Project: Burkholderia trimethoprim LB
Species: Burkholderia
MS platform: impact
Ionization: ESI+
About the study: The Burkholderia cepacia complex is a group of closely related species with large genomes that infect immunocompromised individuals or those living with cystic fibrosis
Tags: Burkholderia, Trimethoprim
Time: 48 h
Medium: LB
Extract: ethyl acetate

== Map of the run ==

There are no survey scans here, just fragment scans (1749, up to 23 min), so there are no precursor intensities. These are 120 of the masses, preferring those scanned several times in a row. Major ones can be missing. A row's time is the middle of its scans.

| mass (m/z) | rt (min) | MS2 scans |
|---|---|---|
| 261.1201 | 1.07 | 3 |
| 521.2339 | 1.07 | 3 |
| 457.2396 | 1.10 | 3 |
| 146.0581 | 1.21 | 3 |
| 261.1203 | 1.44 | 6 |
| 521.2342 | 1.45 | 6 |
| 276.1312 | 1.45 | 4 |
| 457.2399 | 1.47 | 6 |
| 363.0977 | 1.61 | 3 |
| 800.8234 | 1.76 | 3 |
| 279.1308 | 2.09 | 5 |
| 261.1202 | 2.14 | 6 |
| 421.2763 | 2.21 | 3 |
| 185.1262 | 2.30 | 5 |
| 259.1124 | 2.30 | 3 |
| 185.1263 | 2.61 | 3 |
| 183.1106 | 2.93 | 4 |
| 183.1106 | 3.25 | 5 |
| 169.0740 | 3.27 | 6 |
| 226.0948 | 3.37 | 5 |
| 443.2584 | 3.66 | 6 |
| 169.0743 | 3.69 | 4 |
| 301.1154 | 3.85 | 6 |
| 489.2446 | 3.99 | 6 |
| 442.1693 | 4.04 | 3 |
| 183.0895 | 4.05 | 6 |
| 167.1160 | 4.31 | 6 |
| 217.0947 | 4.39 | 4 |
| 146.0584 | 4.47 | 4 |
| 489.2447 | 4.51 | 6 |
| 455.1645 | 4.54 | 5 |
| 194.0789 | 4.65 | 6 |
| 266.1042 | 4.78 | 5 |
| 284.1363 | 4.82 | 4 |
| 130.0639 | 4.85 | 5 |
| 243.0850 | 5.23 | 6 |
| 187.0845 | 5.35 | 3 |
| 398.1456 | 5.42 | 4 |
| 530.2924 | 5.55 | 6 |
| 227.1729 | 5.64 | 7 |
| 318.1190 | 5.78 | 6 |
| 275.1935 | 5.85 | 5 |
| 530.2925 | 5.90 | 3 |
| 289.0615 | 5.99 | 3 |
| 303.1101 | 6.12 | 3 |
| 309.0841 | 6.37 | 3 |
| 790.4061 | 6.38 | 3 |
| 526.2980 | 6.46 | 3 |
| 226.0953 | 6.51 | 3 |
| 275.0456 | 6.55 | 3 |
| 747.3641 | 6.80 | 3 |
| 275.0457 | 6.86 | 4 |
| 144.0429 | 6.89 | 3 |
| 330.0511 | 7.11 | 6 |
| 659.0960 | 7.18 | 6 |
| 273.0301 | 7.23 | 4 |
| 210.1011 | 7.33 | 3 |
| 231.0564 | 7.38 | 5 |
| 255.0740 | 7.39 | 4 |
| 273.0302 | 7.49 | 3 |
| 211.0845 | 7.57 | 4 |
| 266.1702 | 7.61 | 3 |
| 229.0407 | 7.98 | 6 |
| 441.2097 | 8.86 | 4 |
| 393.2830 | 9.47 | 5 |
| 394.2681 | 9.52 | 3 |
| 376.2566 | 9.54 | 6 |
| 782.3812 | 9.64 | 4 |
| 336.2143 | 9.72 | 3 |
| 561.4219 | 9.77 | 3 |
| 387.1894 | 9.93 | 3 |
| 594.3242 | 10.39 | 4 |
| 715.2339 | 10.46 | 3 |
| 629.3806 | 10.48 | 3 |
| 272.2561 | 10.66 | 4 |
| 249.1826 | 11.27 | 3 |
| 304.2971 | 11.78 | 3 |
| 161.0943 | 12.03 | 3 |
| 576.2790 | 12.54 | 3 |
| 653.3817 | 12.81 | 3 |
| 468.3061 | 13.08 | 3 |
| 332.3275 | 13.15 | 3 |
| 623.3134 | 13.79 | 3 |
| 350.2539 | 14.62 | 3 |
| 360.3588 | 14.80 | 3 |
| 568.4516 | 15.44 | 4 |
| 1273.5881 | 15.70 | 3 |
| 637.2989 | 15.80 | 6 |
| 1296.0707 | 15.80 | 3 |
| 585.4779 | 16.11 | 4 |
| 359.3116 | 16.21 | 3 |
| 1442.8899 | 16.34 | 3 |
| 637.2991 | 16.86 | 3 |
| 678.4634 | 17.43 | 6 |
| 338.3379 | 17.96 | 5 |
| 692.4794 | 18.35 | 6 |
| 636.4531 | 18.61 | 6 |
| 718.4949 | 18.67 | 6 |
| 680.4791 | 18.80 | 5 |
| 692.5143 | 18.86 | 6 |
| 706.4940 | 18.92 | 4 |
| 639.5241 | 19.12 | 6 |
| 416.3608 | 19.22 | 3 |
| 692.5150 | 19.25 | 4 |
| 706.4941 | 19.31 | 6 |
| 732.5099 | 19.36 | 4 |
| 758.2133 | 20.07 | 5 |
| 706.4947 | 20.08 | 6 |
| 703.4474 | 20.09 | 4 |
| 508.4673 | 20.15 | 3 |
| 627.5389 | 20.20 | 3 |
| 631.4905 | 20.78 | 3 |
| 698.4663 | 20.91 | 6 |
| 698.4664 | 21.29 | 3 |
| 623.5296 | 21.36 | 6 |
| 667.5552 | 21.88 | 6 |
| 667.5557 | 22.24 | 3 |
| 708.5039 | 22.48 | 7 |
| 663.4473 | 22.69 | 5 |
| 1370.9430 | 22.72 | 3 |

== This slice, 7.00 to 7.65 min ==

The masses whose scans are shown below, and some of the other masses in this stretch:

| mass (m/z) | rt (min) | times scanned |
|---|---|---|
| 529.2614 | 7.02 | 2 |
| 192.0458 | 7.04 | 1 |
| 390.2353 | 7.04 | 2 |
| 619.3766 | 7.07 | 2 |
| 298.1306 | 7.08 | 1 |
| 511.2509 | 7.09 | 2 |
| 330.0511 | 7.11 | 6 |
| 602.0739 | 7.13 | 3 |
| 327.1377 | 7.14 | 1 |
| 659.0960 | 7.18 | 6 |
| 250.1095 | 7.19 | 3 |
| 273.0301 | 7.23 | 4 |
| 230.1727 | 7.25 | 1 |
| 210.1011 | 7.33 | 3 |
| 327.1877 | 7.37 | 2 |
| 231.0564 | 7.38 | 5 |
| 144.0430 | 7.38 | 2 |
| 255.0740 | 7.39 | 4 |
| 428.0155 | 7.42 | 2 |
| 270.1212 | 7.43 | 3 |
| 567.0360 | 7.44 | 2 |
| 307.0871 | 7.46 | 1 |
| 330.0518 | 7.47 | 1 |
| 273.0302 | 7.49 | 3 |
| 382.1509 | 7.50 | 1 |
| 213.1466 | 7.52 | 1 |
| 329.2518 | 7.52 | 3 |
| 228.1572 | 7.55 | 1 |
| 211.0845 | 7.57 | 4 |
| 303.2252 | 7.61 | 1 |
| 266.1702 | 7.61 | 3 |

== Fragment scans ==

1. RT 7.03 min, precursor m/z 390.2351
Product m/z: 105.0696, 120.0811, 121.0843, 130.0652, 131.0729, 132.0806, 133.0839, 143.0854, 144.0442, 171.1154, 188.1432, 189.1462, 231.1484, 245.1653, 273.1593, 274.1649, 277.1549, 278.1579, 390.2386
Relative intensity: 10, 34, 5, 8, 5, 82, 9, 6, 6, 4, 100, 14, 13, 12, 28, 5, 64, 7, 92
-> Ion formula probably C21H32N3O4+.
Peak assignments:
m/z 390.2386 C21H32N3O4+ precursor
m/z 277.1549 C15H21N2O3+ loss of C6H11NO
m/z 273.1593 C16H21N2O2+ loss of C5H11NO2
m/z 245.1653 C15H21N2O+ loss of C6H11NO3
m/z 231.1484 C14H19N2O+ loss of C7H13NO3
m/z 188.1432 C13H18N+
m/z 144.0442 C9H6NO+
m/z 143.0854 C11H11+
m/z 132.0806 C9H10N+
m/z 130.0652 C9H8N+
m/z 120.0811 C8H10N+
m/z 105.0696 C8H9+

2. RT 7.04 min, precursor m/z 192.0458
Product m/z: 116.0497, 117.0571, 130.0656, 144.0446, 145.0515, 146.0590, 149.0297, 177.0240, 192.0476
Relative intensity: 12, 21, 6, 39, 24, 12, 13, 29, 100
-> Tentatively 3-(methylsulfanylmethylidene)-1H-indol-2-one, CSC=C1C(=O)Nc2ccccc21 (C10H9NOS, [M+H]+).
Peak assignments:
m/z 192.0476 C10H10NOS+ precursor
m/z 177.0240 C9H7NOS+•
m/z 149.0297 C8H7NS+•
m/z 146.0590 C9H8NO+ loss of CH2S
m/z 145.0515 C9H7NO+•
m/z 144.0446 C9H6NO+ loss of CH4S
m/z 130.0656 C9H8N+ loss of CH2OS
m/z 117.0571 C8H7N+•
m/z 116.0497 C8H6N+ loss of C2H4OS
Structure candidates for C10H9NOS [M+H]+, most likely first:
3-(methylsulfanylmethylidene)-1H-indol-2-one, CSC=C1C(=O)Nc2ccccc21 (58%)
other (42%)

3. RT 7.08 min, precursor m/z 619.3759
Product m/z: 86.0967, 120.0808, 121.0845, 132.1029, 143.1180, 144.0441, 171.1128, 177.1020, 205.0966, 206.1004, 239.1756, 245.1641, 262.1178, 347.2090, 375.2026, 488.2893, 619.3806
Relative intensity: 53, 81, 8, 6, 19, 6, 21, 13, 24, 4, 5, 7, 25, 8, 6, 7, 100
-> Low-mass fragments fit 171.1128 C8H15N2O2+, 143.1180 C7H15N2O+, 120.0808 C8H10N+, 86.0967 C5H12N+. Formula: undetermined. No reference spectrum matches.

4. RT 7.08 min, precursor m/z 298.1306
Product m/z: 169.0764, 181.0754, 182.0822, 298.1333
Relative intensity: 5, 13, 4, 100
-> C20H16N3+; most likely C20H15N3 as [M+H]+. No structure assigned.
Peak assignments:
m/z 298.1333 C20H16N3+ precursor
m/z 181.0754 C12H9N2+ loss of C8H7N
m/z 169.0764 C11H9N2+ loss of C9H7N
Structure candidates for C20H15N3 [M+H]+, most likely first:
1-(1H-indol-3-ylmethyl)-9H-pyrido[3,4-b]indole, c1ccc2c(Cc3nccc4c3[nH]c3ccccc34)c[nH]c2c1 (40%)
3-[5-(1H-indol-3-yl)-1H-pyrrol-2-yl]-1H-indole, c1ccc2c(-c3ccc(-c4c[nH]c5ccccc45)[nH]3)c[nH]c2c1 (5%)
4-(indol-1-ylmethyl)-3H-pyrrolo[2,3-c]quinoline, c1ccc2c(c1)ccn2Cc1nc2ccccc2c2cc[nH]c12 (4%)
2-[4-(1H-indol-2-yl)-1H-pyrrol-3-yl]-1H-indole, c1ccc2[nH]c(-c3c[nH]cc3-c3cc4ccccc4[nH]3)cc2c1 (4%)
other (47%)

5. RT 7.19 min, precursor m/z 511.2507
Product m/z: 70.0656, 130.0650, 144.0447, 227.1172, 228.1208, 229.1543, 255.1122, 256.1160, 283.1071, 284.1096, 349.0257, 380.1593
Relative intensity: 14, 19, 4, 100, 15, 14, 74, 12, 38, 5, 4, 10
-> C27H35N4O6+; most likely C27H34N4O6 as [M+H]+. No structure assigned.
Peak assignments:
m/z 380.1593 C21H22N3O4+ loss of C6H13NO2
m/z 283.1071 C16H15N2O3+
m/z 255.1122 C15H15N2O2+
m/z 229.1543 C11H21N2O3+
m/z 227.1172 C14H15N2O+
m/z 144.0447 C9H6NO+
m/z 130.0650 C9H8N+
m/z 70.0656 C4H8N+

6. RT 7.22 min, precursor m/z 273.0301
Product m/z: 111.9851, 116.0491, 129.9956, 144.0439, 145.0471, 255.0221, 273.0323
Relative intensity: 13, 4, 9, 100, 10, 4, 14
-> [M+H]+ of C13H8N2O3S, probably Indolokine A5, O=C(O)c1csc(C(=O)c2c[nH]c3ccccc23)n1. Likely class: Indoles and derivatives.
Peak assignments:
m/z 273.0323 C13H9N2O3S+ precursor
m/z 144.0439 C9H6NO+ from *C(=O)c1c[nH]c2ccccc12
m/z 129.9956 C4H4NO2S+ from *c1nc(C(=O)O)cs1
m/z 116.0491 C8H6N+ from *c1c[nH]c2ccccc12
m/z 111.9851 C4H2NOS+ loss of C9H7NO2
Structure candidates for C13H8N2O3S [M+H]+, most likely first:
Indolokine A5, O=C(O)c1csc(C(=O)c2c[nH]c3ccccc23)n1 (74%)
1H-indole-3-carbonyl 1,3-thiazole-4-carboxylate, O=C(OC(=O)c1c[nH]c2ccccc12)c1cscn1 (3%)
other (23%)

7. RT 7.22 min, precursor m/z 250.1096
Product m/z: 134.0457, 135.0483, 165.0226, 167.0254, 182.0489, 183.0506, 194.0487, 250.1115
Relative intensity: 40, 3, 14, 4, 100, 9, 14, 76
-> C11H16N5S+; most likely C11H15N5S as [M+H]+. No structure assigned. Likely class: Imidazopyrimidines.
Peak assignments:
m/z 250.1115 C11H16N5S+ precursor
m/z 194.0487 C7H8N5S+ loss of C4H8
m/z 182.0489 C6H8N5S+ loss of C5H8
m/z 165.0226 C6H5N4S+ loss of C5H11N
m/z 134.0457 C5H4N5+ loss of C6H12S
Structure candidates for C11H15N5S [M+H]+, most likely first:
N-(3-methylbut-2-enyl)-2-methylsulfanyl-7H-purin-6-amine, CSc1nc(NCC=C(C)C)c2[nH]cnc2n1 (34%)
other (66%)

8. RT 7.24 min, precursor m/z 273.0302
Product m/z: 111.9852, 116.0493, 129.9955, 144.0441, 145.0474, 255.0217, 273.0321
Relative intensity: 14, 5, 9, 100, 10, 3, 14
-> [M+H]+ of C13H8N2O3S, probably Indolokine A5, O=C(O)c1csc(C(=O)c2c[nH]c3ccccc23)n1. Likely class: Indoles and derivatives.
Peak assignments:
m/z 273.0321 C13H9N2O3S+ precursor
m/z 144.0441 C9H6NO+ from *C(=O)c1c[nH]c2ccccc12
m/z 129.9955 C4H4NO2S+ from *c1nc(C(=O)O)cs1
m/z 116.0493 C8H6N+ from *c1c[nH]c2ccccc12
m/z 111.9852 C4H2NOS+ loss of C9H7NO2
Structure candidates for C13H8N2O3S [M+H]+, most likely first:
Indolokine A5, O=C(O)c1csc(C(=O)c2c[nH]c3ccccc23)n1 (74%)
1H-indole-3-carbonyl 1,3-thiazole-4-carboxylate, O=C(OC(=O)c1c[nH]c2ccccc12)c1cscn1 (3%)
other (23%)

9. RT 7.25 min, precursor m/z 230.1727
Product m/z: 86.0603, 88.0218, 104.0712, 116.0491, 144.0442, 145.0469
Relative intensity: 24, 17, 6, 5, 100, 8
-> C12H24NO3+; most likely C12H23NO3 as [M+H]+. No structure assigned. Much of the strong signal is not assigned to this ion.

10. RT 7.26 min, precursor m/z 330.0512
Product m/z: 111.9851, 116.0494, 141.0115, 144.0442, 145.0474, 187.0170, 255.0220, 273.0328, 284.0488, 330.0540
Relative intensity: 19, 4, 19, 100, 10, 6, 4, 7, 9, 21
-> The ion is C15H12N3O4S+. Likely class: Carboxylic acids and derivatives.
Peak assignments:
m/z 330.0540 C15H12N3O4S+ precursor
m/z 284.0488 C14H10N3O2S+ loss of CH2O2
m/z 273.0328 C13H9N2O3S+ loss of C2H3NO
m/z 255.0220 C13H7N2O2S+ loss of C2H5NO2
m/z 144.0442 C9H6NO+ loss of C6H6N2O3S
m/z 141.0115 C5H5N2OS+ loss of C10H7NO3
m/z 111.9851 C4H2NOS+

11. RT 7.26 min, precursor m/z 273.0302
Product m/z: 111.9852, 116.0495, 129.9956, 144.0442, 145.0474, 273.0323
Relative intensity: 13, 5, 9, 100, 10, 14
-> [M+H]+ of C13H8N2O3S, probably Indolokine A5, O=C(O)c1csc(C(=O)c2c[nH]c3ccccc23)n1. Likely class: Indoles and derivatives.
Peak assignments:
m/z 273.0323 C13H9N2O3S+ precursor
m/z 144.0442 C9H6NO+ from *C(=O)c1c[nH]c2ccccc12
m/z 129.9956 C4H4NO2S+ from *c1nc(C(=O)O)cs1
m/z 116.0495 C8H6N+ from *c1c[nH]c2ccccc12
m/z 111.9852 C4H2NOS+ loss of C9H7NO2
Structure candidates for C13H8N2O3S [M+H]+, most likely first:
Indolokine A5, O=C(O)c1csc(C(=O)c2c[nH]c3ccccc23)n1 (74%)
1H-indole-3-carbonyl 1,3-thiazole-4-carboxylate, O=C(OC(=O)c1c[nH]c2ccccc12)c1cscn1 (3%)
other (23%)

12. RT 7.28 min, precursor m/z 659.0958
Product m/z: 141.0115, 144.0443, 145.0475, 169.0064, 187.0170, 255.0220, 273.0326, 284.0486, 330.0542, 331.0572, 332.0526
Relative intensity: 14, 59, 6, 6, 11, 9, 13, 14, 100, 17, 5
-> The ion is C30H23N6O8S2+. Likely class: Carboxylic acids and derivatives.
Peak assignments:
m/z 169.0064 C6H5N2O2S+
m/z 144.0443 C9H6NO+
m/z 141.0115 C5H5N2OS+

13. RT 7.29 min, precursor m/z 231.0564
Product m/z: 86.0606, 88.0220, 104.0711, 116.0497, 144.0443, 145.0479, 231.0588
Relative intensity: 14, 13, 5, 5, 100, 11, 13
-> Tentatively 3-(4,5-dihydro-1,3-thiazole-2-carbonyl)-1H-indole, O=C(C1=NCCS1)c1c[nH]c2ccccc12 (C12H10N2OS, [M+H]+). Likely class: Indoles and derivatives.
Peak assignments:
m/z 231.0588 C12H11N2OS+ precursor
m/z 144.0443 C9H6NO+ loss of C3H5NS
m/z 116.0497 C8H6N+ loss of C4H5NOS
m/z 88.0220 C3H6NS+ loss of C9H5NO
Structure candidates for C12H10N2OS [M+H]+, most likely first:
3-(4,5-dihydro-1,3-thiazole-2-carbonyl)-1H-indole, O=C(C1=NCCS1)c1c[nH]c2ccccc12 (55%)
other (45%)

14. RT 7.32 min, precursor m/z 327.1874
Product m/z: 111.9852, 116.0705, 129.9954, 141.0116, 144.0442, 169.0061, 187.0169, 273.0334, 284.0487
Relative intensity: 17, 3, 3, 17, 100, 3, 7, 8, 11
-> Ion formula probably C16H27N2O5+. This scan alone may not settle the call.
Peak assignments:
m/z 144.0442 C9H6NO+

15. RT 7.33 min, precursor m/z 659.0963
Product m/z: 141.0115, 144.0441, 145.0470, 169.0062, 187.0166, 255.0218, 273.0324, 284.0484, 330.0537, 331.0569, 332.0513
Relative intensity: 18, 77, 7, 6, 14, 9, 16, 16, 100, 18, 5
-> The ion is C30H23N6O8S2+. Likely class: Carboxylic acids and derivatives.
Peak assignments:
m/z 187.0166 C6H7N2O3S+
m/z 169.0062 C6H5N2O2S+
m/z 144.0441 C9H6NO+
m/z 141.0115 C5H5N2OS+

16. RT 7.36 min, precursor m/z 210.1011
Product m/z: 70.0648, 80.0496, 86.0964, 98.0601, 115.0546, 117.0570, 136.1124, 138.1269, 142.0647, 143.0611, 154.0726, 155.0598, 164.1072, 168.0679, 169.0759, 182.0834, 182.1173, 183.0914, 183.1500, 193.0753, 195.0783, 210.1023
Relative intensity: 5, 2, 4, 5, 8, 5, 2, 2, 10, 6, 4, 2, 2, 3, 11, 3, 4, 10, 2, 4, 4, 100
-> The ion is C13H12N3+.
Peak assignments:
m/z 210.1023 C13H12N3+ precursor
m/z 195.0783 C12H9N3+•
m/z 193.0753 C13H9N2+ loss of NH3
m/z 183.0914 C12H11N2+ loss of HCN
m/z 182.0834 C12H10N2+•
m/z 169.0759 C11H9N2+ loss of C2H3N
m/z 168.0679 C11H8N2+•
m/z 155.0598 C10H7N2+ loss of C3H5N
m/z 143.0611 C9H7N2+ loss of C4H5N
m/z 142.0647 C10H8N+ loss of C3H4N2
m/z 117.0570 C8H7N+•
m/z 115.0546 C9H7+ loss of C4H5N3
m/z 80.0496 C5H6N+ loss of C8H6N2

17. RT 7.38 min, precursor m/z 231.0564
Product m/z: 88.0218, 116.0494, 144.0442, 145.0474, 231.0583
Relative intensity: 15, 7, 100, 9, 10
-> Tentatively 3-(4,5-dihydro-1,3-thiazole-2-carbonyl)-1H-indole, O=C(C1=NCCS1)c1c[nH]c2ccccc12 (C12H10N2OS, [M+H]+). Likely class: Indoles and derivatives.
Peak assignments:
m/z 231.0583 C12H11N2OS+ precursor
m/z 144.0442 C9H6NO+ loss of C3H5NS
m/z 116.0494 C8H6N+ loss of C4H5NOS
m/z 88.0218 C3H6NS+ loss of C9H5NO
Structure candidates for C12H10N2OS [M+H]+, most likely first:
3-(4,5-dihydro-1,3-thiazole-2-carbonyl)-1H-indole, O=C(C1=NCCS1)c1c[nH]c2ccccc12 (56%)
other (44%)

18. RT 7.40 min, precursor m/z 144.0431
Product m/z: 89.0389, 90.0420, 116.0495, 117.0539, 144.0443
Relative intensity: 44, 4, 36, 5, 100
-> The ion is C9H6NO+. May be an in-source fragment.
Peak assignments:
m/z 144.0443 C9H6NO+ precursor
m/z 116.0495 C8H6N+ loss of CO
m/z 89.0389 C7H5+ loss of C2HNO

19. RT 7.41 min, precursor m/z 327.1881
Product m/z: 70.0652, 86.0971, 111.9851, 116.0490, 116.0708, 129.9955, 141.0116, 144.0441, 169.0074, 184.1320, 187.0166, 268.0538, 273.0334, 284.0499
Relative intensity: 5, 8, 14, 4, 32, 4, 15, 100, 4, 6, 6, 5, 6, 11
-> C16H27N2O5+; most likely C16H26N2O5 as [M+H]+. No structure assigned. Likely class: Carboxylic acids and derivatives. This scan alone may not settle the call.
Peak assignments:
m/z 144.0441 C9H6NO+
m/z 116.0708 C5H10NO2+
m/z 86.0971 C5H12N+
m/z 70.0652 C4H8N+

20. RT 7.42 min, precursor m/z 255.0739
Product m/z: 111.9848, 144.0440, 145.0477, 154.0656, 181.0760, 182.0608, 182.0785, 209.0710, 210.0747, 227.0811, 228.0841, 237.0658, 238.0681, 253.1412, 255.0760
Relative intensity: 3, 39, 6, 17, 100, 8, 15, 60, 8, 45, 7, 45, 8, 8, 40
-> C14H11N2O3+; most likely C14H10N2O3 as [M+H]+. No structure assigned.
Peak assignments:
m/z 255.0760 C14H11N2O3+ precursor
m/z 237.0658 C14H9N2O2+ loss of H2O
m/z 227.0811 C13H11N2O2+ loss of CO
m/z 209.0710 C13H9N2O+ loss of CH2O2
m/z 182.0608 C12H8NO+ loss of C2H3NO2
m/z 181.0760 C12H9N2+ loss of C2H2O3
m/z 154.0656 C11H8N+ loss of C3H3NO3
m/z 144.0440 C9H6NO+ loss of C5H5NO2
Structure candidates for C14H10N2O3 [M+H]+, most likely first:
9H-Pyrido(3,4-b)indole-3-carboxylic acid, 1-acetyl-, CC(=O)c1nc(C(=O)O)cc2c1[nH]c1ccccc12 (15%)
O=C(O)c1cc2c([nH]c3ccccc32)c(C=CO)n1 (in silico) (10%)
other (75%)

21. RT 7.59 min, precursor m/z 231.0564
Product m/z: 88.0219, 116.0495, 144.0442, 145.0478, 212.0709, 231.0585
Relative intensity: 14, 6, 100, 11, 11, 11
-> Tentatively 3-(4,5-dihydro-1,3-thiazole-2-carbonyl)-1H-indole, O=C(C1=NCCS1)c1c[nH]c2ccccc12 (C12H10N2OS, [M+H]+). Likely class: Indoles and derivatives.
Peak assignments:
m/z 231.0585 C12H11N2OS+ precursor
m/z 144.0442 C9H6NO+ loss of C3H5NS
m/z 116.0495 C8H6N+ loss of C4H5NOS
m/z 88.0219 C3H6NS+ loss of C9H5NO
Structure candidates for C12H10N2OS [M+H]+, most likely first:
3-(4,5-dihydro-1,3-thiazole-2-carbonyl)-1H-indole, O=C(C1=NCCS1)c1c[nH]c2ccccc12 (56%)
other (44%)

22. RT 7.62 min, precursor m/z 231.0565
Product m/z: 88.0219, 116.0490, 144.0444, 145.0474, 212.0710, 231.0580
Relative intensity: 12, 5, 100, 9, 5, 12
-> Tentatively 3-(4,5-dihydro-1,3-thiazole-2-carbonyl)-1H-indole, O=C(C1=NCCS1)c1c[nH]c2ccccc12 (C12H10N2OS, [M+H]+). Likely class: Indoles and derivatives.
Peak assignments:
m/z 231.0580 C12H11N2OS+ precursor
m/z 144.0444 C9H6NO+ loss of C3H5NS
m/z 116.0490 C8H6N+ loss of C4H5NOS
m/z 88.0219 C3H6NS+ loss of C9H5NO
Structure candidates for C12H10N2OS [M+H]+, most likely first:
3-(4,5-dihydro-1,3-thiazole-2-carbonyl)-1H-indole, O=C(C1=NCCS1)c1c[nH]c2ccccc12 (56%)
other (44%)

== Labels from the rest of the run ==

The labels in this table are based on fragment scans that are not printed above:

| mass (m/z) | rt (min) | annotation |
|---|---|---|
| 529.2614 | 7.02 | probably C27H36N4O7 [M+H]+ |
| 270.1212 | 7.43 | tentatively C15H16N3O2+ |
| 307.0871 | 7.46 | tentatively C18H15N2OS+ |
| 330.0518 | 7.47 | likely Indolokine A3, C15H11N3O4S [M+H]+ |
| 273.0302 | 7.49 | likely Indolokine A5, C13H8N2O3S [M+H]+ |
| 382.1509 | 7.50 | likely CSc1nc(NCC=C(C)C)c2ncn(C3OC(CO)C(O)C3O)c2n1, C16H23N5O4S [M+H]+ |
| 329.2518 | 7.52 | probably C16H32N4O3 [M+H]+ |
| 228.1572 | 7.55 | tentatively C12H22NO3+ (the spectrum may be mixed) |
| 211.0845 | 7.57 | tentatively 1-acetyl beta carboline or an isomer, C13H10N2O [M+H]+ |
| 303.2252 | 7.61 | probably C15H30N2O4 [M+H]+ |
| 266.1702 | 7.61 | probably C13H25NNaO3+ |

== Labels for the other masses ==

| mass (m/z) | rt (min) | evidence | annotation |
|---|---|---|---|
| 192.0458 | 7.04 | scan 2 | tentatively 3-(methylsulfanylmethylidene)-1H-indol-2-one, C10H9NOS [M+H]+ |
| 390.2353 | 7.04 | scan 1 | tentatively C21H32N3O4+ |
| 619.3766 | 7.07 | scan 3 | unknown |
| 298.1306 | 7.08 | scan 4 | probably C20H15N3 [M+H]+ |
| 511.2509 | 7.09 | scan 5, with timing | probably [M+H-H2O]+ of the molecule that gives 529.2614 (C27H36N4O7) |
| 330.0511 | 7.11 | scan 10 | C15H12N3O4S+ |
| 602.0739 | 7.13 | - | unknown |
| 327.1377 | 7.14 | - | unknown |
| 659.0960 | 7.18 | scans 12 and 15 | C30H23N6O8S2+ |
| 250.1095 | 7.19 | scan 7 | probably C11H15N5S [M+H]+ |
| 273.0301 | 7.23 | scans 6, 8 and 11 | likely Indolokine A5, C13H8N2O3S [M+H]+ |
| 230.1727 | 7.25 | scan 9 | probably C12H23NO3 [M+H]+ (the spectrum may be mixed) |
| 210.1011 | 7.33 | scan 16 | C13H12N3+ |
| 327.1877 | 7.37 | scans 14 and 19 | probably C16H26N2O5 [M+H]+ |
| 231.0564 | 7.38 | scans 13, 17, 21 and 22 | tentatively 3-(4,5-dihydro-1,3-thiazole-2-carbonyl)-1H-indole, C12H10N2OS [M+H]+ |
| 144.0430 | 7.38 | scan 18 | C9H6NO+ |
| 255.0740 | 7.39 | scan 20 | probably C14H10N2O3 [M+H]+ |
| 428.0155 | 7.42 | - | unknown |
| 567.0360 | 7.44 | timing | probably [2M+Na]+ of the molecule that gives 273.0302 (likely Indolokine A5) |
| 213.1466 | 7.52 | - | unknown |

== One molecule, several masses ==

- At 7.02 min, 2 masses probably come from one molecule, C27H36N4O7: 529.2614 [M+H]+ and 511.2509 [M+H-H2O]+.
- At 7.49 min, 2 masses probably come from one molecule, likely Indolokine A5 (C13H8N2O3S): 273.0302 [M+H]+ and 567.0360 [2M+Na]+.